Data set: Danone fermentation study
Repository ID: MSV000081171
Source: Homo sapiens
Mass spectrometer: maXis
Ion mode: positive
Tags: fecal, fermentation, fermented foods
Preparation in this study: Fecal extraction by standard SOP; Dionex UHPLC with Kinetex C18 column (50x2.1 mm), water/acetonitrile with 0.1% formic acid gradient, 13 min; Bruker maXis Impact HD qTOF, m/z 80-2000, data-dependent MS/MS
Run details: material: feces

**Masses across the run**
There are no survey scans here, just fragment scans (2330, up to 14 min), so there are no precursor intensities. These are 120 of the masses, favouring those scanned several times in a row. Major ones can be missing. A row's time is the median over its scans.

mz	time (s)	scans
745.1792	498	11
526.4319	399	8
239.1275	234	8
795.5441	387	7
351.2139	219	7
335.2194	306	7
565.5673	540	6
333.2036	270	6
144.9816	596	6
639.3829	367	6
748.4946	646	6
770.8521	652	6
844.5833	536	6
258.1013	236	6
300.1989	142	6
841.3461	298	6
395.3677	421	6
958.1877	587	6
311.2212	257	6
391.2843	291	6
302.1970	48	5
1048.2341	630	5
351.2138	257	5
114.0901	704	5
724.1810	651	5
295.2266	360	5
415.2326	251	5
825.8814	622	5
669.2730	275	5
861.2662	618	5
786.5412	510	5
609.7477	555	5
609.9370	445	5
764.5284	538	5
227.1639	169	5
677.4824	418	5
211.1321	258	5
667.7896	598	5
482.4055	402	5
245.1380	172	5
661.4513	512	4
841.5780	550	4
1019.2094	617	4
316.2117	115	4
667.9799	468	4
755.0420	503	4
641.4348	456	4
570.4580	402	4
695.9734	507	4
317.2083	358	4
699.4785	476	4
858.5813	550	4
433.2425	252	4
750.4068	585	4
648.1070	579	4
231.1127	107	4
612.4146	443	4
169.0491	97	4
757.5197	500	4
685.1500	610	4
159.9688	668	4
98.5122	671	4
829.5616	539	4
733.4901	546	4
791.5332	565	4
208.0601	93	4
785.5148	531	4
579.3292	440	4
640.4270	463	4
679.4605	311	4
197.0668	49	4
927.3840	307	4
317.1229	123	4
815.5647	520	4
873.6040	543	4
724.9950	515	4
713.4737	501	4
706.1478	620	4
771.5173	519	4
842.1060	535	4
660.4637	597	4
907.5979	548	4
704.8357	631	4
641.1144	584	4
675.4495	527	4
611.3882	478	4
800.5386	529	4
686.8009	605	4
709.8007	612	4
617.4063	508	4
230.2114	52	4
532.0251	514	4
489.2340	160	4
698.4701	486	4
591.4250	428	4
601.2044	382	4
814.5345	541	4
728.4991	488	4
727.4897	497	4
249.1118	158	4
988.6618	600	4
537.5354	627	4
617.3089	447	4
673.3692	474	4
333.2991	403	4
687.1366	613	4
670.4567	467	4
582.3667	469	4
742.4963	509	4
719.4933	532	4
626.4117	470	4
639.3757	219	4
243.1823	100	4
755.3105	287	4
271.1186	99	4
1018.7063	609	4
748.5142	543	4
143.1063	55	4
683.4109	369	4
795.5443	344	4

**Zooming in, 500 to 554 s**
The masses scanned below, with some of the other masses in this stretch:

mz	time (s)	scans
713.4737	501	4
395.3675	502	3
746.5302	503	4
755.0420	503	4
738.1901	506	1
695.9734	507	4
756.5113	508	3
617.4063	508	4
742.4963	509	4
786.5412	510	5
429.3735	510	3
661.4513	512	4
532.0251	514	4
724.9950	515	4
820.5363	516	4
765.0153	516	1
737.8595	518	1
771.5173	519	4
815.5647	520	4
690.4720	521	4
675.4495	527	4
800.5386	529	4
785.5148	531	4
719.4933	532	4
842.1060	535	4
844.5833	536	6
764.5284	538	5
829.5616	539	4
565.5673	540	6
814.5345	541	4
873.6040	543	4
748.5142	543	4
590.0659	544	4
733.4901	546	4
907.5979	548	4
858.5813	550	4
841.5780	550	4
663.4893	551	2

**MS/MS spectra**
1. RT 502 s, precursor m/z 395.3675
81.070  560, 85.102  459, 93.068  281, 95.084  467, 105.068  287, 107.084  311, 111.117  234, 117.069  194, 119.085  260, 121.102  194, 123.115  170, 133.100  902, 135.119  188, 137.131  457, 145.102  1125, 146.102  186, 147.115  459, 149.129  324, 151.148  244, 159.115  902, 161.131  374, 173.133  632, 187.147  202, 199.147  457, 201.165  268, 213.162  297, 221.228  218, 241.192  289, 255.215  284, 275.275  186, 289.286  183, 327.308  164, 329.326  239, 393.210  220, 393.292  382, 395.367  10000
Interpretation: Ion formula C29H47+; adduct and structure open. A better scan would help confirm this.

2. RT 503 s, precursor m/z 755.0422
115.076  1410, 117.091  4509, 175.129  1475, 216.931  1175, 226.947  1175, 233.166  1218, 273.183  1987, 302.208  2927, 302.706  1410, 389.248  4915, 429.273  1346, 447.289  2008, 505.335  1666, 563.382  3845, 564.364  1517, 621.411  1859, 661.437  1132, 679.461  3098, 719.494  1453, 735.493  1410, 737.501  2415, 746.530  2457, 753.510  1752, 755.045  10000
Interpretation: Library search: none. No confident formula. Fragments with one fitting formula: 117.091 C6H13O2+, 115.076 C6H11O2+.

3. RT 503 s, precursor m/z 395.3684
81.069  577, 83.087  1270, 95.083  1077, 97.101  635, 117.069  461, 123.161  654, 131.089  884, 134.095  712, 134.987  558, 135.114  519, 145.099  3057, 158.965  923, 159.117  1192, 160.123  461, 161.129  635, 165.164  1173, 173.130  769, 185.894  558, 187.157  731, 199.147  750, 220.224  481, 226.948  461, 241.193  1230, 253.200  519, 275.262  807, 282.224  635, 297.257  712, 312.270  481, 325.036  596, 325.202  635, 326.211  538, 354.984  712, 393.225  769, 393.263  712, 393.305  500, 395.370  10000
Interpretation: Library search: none. No confident formula. Fragments with one fitting formula: 165.164 C12H21+, 159.117 C12H15+, 134.095 C9H12N+, 97.101 C7H13+.

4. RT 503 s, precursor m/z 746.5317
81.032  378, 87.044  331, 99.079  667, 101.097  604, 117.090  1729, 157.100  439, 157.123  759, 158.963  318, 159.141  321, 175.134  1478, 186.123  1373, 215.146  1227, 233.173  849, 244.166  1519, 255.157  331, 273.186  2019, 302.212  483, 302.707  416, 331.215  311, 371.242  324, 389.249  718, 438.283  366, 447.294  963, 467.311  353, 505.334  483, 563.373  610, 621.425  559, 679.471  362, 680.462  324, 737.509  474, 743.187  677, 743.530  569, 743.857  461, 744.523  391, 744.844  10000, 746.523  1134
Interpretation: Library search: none. No confident formula. Fragments with one fitting formula: 157.123 C9H17O2+, 101.097 C6H13O+.

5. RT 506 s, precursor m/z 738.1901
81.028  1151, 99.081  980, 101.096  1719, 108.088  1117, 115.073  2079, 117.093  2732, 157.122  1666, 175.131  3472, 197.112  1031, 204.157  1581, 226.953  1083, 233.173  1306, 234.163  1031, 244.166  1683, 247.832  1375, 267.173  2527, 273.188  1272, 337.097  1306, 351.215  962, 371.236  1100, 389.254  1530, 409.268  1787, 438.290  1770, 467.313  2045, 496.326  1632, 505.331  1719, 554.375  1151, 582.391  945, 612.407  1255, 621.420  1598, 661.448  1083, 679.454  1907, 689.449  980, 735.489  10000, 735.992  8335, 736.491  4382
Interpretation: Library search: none. No confident formula. Fragments with one fitting formula: 157.122 C9H17O2+, 99.081 C6H11O+.

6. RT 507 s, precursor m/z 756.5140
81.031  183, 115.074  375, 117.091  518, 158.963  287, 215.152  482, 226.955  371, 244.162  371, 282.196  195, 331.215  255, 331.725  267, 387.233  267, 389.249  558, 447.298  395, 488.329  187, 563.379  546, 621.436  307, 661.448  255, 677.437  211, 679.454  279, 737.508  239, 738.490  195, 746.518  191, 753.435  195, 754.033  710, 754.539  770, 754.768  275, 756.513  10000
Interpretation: Tentative composition C41H75NO9P+. A better scan would help confirm this.

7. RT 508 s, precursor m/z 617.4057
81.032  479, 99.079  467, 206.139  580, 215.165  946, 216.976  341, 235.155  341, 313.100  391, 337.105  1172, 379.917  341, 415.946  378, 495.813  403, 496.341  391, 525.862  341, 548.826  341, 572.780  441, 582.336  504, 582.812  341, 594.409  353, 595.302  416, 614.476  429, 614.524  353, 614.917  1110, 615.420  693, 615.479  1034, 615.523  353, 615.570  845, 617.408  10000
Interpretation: Tentative composition C36H57O8+. A better scan would help confirm this.

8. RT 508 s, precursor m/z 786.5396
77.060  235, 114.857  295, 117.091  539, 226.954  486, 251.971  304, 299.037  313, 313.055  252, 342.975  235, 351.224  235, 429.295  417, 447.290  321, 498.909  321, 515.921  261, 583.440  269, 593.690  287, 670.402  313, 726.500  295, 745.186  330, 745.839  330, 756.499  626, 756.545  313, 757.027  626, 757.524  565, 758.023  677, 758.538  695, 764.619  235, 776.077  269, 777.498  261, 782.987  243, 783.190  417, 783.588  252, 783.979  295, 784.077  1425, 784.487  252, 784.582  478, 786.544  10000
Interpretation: Tentative composition C46H77NO7P+. A better scan would help confirm this.

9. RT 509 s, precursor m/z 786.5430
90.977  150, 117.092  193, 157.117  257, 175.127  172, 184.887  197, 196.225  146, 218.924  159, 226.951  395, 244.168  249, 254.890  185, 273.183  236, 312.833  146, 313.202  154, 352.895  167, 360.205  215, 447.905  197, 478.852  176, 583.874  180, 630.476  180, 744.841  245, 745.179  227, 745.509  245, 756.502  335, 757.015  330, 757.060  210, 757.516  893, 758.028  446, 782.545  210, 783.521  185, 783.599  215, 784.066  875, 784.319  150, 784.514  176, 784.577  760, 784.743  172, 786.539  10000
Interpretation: Tentative composition C46H77NO7P+. A better scan would help confirm this.

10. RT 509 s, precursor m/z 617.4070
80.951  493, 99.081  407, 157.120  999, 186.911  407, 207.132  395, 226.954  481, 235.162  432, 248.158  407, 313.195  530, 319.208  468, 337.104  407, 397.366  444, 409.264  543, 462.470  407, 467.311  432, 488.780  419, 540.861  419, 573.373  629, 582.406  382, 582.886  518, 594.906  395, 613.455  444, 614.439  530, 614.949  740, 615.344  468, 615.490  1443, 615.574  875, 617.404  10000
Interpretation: Tentative composition C36H57O8+. A better scan would help confirm this.

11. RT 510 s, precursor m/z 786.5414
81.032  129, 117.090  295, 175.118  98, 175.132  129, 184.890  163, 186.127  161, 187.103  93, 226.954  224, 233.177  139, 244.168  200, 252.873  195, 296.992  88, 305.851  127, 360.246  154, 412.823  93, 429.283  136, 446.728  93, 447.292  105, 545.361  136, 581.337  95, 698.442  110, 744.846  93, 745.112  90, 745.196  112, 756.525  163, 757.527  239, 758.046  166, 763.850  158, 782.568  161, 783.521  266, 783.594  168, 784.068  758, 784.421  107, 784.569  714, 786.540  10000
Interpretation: Tentative composition C46H77NO7P+. A better scan would help confirm this.

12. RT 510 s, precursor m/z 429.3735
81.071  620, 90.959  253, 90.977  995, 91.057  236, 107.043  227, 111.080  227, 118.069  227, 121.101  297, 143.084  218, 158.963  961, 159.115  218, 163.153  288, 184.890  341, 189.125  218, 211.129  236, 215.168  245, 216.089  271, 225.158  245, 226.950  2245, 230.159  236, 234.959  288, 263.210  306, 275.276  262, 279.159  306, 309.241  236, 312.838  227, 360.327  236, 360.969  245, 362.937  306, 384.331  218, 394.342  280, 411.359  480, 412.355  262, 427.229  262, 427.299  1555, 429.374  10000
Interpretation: Tentative composition C29H49O2+.

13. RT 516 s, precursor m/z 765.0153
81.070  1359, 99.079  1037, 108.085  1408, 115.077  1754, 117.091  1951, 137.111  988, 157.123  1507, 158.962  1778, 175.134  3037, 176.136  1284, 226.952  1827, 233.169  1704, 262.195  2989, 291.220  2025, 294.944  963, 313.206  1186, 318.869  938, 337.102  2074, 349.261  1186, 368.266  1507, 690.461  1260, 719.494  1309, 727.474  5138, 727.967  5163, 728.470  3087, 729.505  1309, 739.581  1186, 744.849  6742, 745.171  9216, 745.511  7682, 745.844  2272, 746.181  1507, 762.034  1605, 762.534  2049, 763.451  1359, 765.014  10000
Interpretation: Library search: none. No confident formula. Fragments with one fitting formula: 157.123 C9H17O2+, 117.091 C6H13O2+, 81.070 C6H9+.

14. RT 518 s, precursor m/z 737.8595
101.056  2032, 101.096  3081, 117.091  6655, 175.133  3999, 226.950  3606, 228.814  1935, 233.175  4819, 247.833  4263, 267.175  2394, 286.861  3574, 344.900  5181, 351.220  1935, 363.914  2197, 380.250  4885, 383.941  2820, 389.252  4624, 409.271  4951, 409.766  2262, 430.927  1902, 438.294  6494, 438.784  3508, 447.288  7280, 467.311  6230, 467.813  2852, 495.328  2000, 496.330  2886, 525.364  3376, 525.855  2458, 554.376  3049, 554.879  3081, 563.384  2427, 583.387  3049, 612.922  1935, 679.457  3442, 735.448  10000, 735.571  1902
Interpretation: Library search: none. No confident formula. Fragments with one fitting formula: 117.091 C6H13O2+.

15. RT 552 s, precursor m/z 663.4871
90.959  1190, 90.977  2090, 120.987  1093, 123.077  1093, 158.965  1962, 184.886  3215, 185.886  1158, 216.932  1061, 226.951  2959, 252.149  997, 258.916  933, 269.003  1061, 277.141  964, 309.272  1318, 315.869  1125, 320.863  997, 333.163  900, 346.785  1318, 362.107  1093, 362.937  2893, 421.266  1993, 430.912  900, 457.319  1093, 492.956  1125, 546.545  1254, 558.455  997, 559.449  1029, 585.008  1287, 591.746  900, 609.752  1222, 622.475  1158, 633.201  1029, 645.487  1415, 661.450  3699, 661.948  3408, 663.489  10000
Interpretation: Tentative composition C36H68N2NaO7+. A better scan would help confirm this. Some main peaks are unassigned, so the spectrum may be mixed.

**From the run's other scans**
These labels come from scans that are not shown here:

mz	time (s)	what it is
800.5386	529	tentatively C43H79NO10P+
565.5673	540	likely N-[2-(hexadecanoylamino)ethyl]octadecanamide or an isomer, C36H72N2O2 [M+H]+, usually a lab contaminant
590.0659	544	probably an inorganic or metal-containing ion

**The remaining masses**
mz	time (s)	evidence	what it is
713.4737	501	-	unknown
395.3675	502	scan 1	probably C29H47+
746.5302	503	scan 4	unknown
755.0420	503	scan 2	unknown
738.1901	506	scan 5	unknown
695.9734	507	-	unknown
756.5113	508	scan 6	tentatively C41H75NO9P+
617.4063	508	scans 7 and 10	tentatively C36H57O8+
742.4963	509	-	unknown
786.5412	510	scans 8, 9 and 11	tentatively C46H77NO7P+
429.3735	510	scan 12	tentatively C29H49O2+
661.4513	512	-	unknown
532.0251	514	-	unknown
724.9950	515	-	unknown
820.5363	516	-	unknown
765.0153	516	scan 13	unknown
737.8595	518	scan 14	unknown
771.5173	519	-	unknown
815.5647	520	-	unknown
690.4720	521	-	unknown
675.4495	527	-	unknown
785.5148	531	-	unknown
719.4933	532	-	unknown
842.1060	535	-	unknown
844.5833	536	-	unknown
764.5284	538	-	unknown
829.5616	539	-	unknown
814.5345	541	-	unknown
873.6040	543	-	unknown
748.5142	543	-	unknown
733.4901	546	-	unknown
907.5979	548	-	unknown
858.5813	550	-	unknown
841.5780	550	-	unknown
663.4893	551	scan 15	tentatively C36H68N2NaO7+ (the spectrum may be mixed)